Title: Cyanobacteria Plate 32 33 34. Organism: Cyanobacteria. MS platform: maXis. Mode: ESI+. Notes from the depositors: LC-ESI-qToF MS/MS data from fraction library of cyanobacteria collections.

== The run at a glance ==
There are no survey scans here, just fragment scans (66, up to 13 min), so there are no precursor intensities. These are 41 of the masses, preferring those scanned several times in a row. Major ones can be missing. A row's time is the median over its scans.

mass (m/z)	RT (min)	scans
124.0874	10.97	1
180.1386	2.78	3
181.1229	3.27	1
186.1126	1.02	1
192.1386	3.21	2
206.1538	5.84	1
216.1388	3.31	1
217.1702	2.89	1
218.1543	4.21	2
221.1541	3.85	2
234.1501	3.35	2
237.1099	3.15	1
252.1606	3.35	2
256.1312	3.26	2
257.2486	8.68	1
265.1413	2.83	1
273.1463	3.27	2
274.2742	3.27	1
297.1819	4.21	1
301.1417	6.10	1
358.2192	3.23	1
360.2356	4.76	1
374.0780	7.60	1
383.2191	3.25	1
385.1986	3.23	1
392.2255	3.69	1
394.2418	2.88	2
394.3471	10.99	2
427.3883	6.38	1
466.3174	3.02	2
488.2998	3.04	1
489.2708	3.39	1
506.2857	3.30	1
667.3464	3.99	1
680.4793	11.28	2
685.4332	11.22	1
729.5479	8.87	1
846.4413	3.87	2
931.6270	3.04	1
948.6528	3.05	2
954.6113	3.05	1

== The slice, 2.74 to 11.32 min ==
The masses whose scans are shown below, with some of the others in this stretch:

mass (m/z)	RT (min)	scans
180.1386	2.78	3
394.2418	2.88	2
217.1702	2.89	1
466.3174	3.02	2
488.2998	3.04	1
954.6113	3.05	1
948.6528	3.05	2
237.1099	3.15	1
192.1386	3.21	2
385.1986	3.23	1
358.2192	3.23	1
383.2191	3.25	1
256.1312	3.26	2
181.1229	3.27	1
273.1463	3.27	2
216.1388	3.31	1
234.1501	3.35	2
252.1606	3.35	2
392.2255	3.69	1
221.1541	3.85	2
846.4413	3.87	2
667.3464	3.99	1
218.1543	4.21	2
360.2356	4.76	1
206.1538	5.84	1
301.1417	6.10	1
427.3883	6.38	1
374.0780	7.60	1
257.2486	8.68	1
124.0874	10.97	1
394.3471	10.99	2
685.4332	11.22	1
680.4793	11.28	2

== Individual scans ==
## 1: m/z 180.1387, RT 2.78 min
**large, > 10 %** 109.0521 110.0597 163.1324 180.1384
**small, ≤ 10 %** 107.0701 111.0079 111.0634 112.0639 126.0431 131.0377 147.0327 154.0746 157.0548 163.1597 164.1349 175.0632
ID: Composition C11H18NO+; not identified further. (p = 1.00). Likely class: Organonitrogen compounds.
Assigned peaks:
- 180.1384 precursor
- 110.0597 C6H8NO+ (loss of C5H10)
- 109.0521 C6H7NO+•

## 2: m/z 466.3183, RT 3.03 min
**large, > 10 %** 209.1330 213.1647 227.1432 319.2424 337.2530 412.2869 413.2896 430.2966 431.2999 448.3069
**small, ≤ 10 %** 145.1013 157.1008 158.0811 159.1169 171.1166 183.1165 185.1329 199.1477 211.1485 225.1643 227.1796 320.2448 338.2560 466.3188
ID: Neutral formula C26H43NO6 ([M+H]+); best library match glycocholic acid, SMILES CC(CCC(=O)NCC(=O)O)C1CCC2C3C(O)CC4CC(O)CCC4(C)C3CC(O)C12C.
Assigned peaks:
- 466.3188 precursor
- 448.3069 C26H42NO5+ (loss of H2O)
- 430.2966 C26H40NO4+ (loss of 2 H2O)
- 412.2869 C26H38NO3+ (loss of 3 H2O)
- 337.2530 C24H33O+
- 319.2424 C24H31+
- 227.1796 C17H23+
- 227.1432 C16H19O+
- 225.1643 C17H21+
- 213.1647 C16H21+
- 211.1485 C16H19+
- 209.1330 C16H17+
- 199.1477 C15H19+
- 185.1329 C14H17+
- 183.1165 C14H15+
- 171.1166 C13H15+
- 159.1169 C12H15+
- 158.0811 C7H12NO3+ from *C(C)CCC(=O)NCC(=O)O
- 157.1008 C12H13+

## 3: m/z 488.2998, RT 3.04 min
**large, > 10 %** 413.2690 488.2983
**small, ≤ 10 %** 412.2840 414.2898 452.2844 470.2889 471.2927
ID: Elutes with scan 2, and the two masses fit one molecule, C26H43NO6, as [M+H]+ there and [M+Na]+ here. glycocholic acid, CC(CCC(=O)NCC(=O)O)C1CCC2C3C(O)CC4CC(O)CCC4(C)C3CC(O)C12C or a close isomer (C26H43NO6, [M+Na]+). (p = 0.91). Likely class: Steroids and steroid derivatives.
Possible structures for C26H43NO6 [M+Na]+ (probability):
- glycocholic acid, CC(CCC(=O)NCC(=O)O)C1CCC2C3C(O)CC4CC(O)CCC4(C)C3CC(O)C12C (0.34)
- glycohyocholic acid, CC(CCC(=O)NCC(=O)O)C1CCC2C3C(O)C(O)C4CC(O)CCC4(C)C3CCC12C (0.08)
- CC(CCC(=O)NCC(=O)O)C1CCC2C3CC(O)C4CC(O)CCC4(C)C3CC(O)C12C (0.07)
- CC(CCC(=O)NCC(=O)O)C1CCC2C3(O)CCC4CC(O)CCC4(C)C3CC(O)C12C (0.05)
- something else (0.46)
Assigned peaks:
- 488.2983 precursor
- 471.2927 C26H42NNaO5+•
- 470.2889 C26H41NNaO5+ (loss of H2O)
- 413.2690 C26H37O4+

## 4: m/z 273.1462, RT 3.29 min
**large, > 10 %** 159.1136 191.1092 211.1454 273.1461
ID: Composition C15H22NaO3+; not identified further. (p = 0.93)

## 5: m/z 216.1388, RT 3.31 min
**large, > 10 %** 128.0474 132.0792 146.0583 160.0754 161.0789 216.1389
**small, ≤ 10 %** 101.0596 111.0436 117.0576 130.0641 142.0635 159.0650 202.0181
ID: Composition C14H18NO+; not identified further. Another ion of the same compound would help confirm this. (p = 0.95).
Assigned peaks:
- 216.1389 precursor
- 160.0754 C10H10NO+ (loss of C4H8)
- 130.0641 C9H8N+ (loss of C5H10O)

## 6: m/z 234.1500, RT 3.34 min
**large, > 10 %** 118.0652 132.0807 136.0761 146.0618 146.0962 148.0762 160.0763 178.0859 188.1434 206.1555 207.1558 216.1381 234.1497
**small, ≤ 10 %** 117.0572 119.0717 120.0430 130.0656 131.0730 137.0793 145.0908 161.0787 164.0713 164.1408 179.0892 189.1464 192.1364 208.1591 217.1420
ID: Composition C14H20NO2+; not identified further. (p = 1.00).
Assigned peaks:
- 234.1497 precursor
- 216.1381 C14H18NO+ (loss of H2O)
- 188.1434 C13H18N+ (loss of CH2O2)
- 178.0859 C10H12NO2+ (loss of C4H8)
- 164.0713 C9H10NO2+ (loss of C5H10)
- 160.0763 C10H10NO+ (loss of C4H10O)
- 148.0762 C9H10NO+ (loss of C5H10O)
- 146.0962 C10H12N+ (loss of C4H8O2)
- 136.0761 C8H10NO+ (loss of C6H10O)
- 132.0807 C9H10N+
- 130.0656 C9H8N+
- 118.0652 C8H8N+

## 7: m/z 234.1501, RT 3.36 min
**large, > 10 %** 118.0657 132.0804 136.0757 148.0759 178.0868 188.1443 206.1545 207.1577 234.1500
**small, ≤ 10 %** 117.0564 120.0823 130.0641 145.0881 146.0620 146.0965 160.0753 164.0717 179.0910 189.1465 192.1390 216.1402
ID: Composition C14H20NO2+; not identified further. (p = 1.00).
Assigned peaks:
- 234.1500 precursor
- 206.1545 C13H20NO+ (loss of CO)
- 192.1390 C12H18NO+ (loss of C2H2O)
- 188.1443 C13H18N+ (loss of CH2O2)
- 178.0868 C10H12NO2+ (loss of C4H8)
- 160.0753 C10H10NO+ (loss of C4H10O)
- 148.0759 C9H10NO+ (loss of C5H10O)
- 146.0965 C10H12N+ (loss of C4H8O2)
- 136.0757 C8H10NO+ (loss of C6H10O)
- 132.0804 C9H10N+
- 130.0641 C9H8N+
- 118.0657 C8H8N+

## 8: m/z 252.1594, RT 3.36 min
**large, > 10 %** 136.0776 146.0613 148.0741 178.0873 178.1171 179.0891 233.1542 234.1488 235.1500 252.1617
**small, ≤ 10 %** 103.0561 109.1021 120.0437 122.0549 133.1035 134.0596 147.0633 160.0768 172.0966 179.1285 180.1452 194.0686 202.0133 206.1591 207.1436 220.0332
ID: Ion C14H22NO3+, likely [M+H]+ of C14H21NO3; structure open. (p = 0.85).
Assigned peaks:
- 252.1617 precursor
- 234.1488 C14H20NO2+ (loss of H2O)
- 178.0873 C10H12NO2+ (loss of C4H10O)
- 172.0966 C8H14NO3+ (loss of C6H8)
- 134.0596 C8H8NO+
- 120.0437 C7H6NO+
- 109.1021 C8H13+

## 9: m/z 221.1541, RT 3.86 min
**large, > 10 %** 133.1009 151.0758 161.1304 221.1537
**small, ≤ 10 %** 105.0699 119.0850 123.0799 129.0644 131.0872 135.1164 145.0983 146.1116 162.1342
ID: Ion formula probably C14H21O2+. Possibly formed in the source.

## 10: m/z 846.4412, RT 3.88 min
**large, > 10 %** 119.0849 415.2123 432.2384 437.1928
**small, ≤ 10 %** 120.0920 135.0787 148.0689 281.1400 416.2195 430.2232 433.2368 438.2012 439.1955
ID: Ion formula probably C48H64NO12+. Another ion of the same compound would help confirm this. (p = 0.72).
Assigned peaks:
- 437.1928 C26H29O6+
- 433.2368 C28H33O4+
- 432.2384 C24H34NO6+
- 430.2232 C24H32NO6+
- 415.2123 C24H31O6+
- 281.1400 C15H21O5+
- 119.0849 C9H11+

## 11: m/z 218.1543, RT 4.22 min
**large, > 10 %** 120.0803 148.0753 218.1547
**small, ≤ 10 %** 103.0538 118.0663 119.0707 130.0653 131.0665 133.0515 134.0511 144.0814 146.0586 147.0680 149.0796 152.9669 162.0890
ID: Ion C14H20NO+, likely [M+H]+ of C14H19NO; structure open. (p = 0.85).
Assigned peaks:
- 218.1547 precursor
- 148.0753 C9H10NO+ (loss of C5H10)
- 147.0680 C9H9NO+•
- 144.0814 C10H10N+ (loss of C4H10O)
- 133.0515 C8H7NO+•
- 130.0653 C9H8N+ (loss of C5H12O)
- 120.0803 C8H10N+ (loss of C6H10O)
- 103.0538 C8H7+

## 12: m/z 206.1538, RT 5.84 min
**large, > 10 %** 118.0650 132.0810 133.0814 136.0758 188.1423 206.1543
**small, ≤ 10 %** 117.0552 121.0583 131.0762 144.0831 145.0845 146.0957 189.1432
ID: Ion C13H20NO+, likely [M+H]+ of C13H19NO; structure open. (p = 0.88).
Assigned peaks:
- 206.1543 precursor
- 188.1423 C13H18N+ (loss of H2O)
- 146.0957 C10H12N+ (loss of C3H8O)
- 136.0758 C8H10NO+ (loss of C5H10)
- 132.0810 C9H10N+ (loss of C4H10O)
- 118.0650 C8H8N+ (loss of C5H12O)

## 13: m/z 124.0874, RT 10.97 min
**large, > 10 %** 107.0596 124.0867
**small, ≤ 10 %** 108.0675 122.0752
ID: Ion C6H10N3+, likely [M+H]+ of C6H9N3; structure open. (p = 0.96).
Possible structures for C6H9N3 [M+H]+ (probability):
- benzene-1,3,5-triamine, Nc1cc(N)cc(N)c1 (0.37)
- benzene-1,2,4-triamine, Nc1ccc(N)c(N)c1 (0.24)
- 2,3,5,6-tetrahydro-1H-pyrazolo[4,3-c]pyridine, C1=C2CNNC2=CCN1 (0.08)
- something else (0.31)
Assigned peaks:
- 124.0867 precursor
- 108.0675 C6H8N2+•
- 107.0596 C6H7N2+ (loss of NH3)

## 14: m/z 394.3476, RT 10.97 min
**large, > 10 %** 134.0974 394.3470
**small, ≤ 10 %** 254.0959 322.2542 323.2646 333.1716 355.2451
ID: Tentatively DODPA, CC(C)(C)CC(C)(C)c1ccc(Nc2ccc(C(C)(C)CC(C)(C)C)cc2)cc1 (C28H43N, [M+H]+). (p = 0.67). Likely class: Benzene and substituted derivatives. This scan alone may not settle the call.
Possible structures for C28H43N [M+H]+ (probability):
- DODPA, CC(C)(C)CC(C)(C)c1ccc(Nc2ccc(C(C)(C)CC(C)(C)C)cc2)cc1 (0.67)
- something else (0.33)
Assigned peaks:
- 394.3470 precursor
- 322.2542 C23H32N+ (loss of C5H12)
- 134.0974 C9H12N+

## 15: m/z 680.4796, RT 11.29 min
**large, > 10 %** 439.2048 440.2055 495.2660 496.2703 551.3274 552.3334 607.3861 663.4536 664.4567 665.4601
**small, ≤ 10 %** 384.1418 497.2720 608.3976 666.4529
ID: [M+NH4]+ of C42H63O4P, probably Tris(2,4-di-tert-butylphenyl)phosphate, CC(C)(C)c1ccc(OP(=O)(Oc2ccc(C(C)(C)C)cc2C(C)(C)C)Oc2ccc(C(C)(C)C)cc2C(C)(C)C)c(C(C)(C)C)c1. (p = 0.83). Likely class: Organic phosphoric acids and derivatives.
Possible structures for C42H63O4P [M+NH4]+ (probability):
- Tris(2,4-di-tert-butylphenyl)phosphate, CC(C)(C)c1ccc(OP(=O)(Oc2ccc(C(C)(C)C)cc2C(C)(C)C)Oc2ccc(C(C)(C)C)cc2C(C)(C)C)c(C(C)(C)C)c1 (0.83)
- something else (0.17)
Assigned peaks:
- 664.4567 C42H65O4P+•
- 663.4536 C42H64O4P+ (loss of NH3)
- 552.3334 C34H49O4P+•
- 551.3274 C34H48O4P+
- 495.2660 C30H40O4P+
- 439.2048 C26H32O4P+

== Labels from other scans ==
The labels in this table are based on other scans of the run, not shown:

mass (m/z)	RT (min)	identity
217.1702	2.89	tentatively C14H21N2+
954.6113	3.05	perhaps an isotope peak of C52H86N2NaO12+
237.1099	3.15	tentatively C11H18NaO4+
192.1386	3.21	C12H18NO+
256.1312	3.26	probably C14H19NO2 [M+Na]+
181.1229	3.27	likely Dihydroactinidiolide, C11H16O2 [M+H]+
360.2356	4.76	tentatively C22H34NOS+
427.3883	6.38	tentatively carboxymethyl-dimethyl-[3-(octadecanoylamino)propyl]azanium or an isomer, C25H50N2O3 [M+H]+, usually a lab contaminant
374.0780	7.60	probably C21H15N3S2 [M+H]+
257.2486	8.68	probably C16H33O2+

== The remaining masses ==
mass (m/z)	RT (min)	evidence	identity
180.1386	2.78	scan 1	C11H18NO+
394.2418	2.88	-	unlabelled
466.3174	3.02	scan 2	putatively glycocholic acid, C26H43NO6 [M+H]+
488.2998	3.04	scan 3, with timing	probably [M+Na]+ of the molecule that gives 466.3174 (putatively glycocholic acid)
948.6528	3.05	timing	probably [2M+NH4]+ of the molecule that gives 466.3174 (putatively glycocholic acid)
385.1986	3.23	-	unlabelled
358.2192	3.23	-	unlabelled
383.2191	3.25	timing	probably [2M+Na]+ of the molecule that gives 181.1229 (likely Dihydroactinidiolide)
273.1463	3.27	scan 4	C15H22NaO3+
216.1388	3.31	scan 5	probably C14H18NO+
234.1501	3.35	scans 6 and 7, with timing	probably [M+H-H2O]+ of the molecule that gives 252.1606 (C14H21NO3)
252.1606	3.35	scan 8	probably C14H21NO3 [M+H]+
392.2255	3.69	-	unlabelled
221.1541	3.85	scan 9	tentatively C14H21O2+
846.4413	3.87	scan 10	tentatively C48H64NO12+
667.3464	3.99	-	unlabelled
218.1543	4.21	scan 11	probably C14H19NO [M+H]+
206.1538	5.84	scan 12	probably C13H19NO [M+H]+
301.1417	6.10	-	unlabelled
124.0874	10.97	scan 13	probably C6H9N3 [M+H]+
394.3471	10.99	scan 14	tentatively DODPA, C28H43N [M+H]+, usually a lab contaminant
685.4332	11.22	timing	probably [M+Na]+ of the molecule that gives 680.4793 (likely Tris(2,4-di-tert-butylphenyl)phosphate), usually a lab contaminant
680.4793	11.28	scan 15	likely Tris(2,4-di-tert-butylphenyl)phosphate, C42H63O4P [M+NH4]+, usually a lab contaminant

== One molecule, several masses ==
- At 3.02 min, 3 masses probably come from one molecule, putatively glycocholic acid (C26H43NO6): 466.3174 [M+H]+, 488.2998 [M+Na]+ and 948.6528 [2M+NH4]+.
- At 3.27 min, 2 masses probably come from one molecule, likely Dihydroactinidiolide (C11H16O2): 181.1229 [M+H]+ and 383.2191 [2M+Na]+.
- At 3.35 min, 2 masses probably come from one molecule, C14H21NO3: 252.1606 [M+H]+ and 234.1501 [M+H-H2O]+.
- At 11.28 min, 2 masses probably come from one molecule, likely Tris(2,4-di-tert-butylphenyl)phosphate (C42H63O4P), usually a lab contaminant: 680.4793 [M+NH4]+ and 685.4332 [M+Na]+.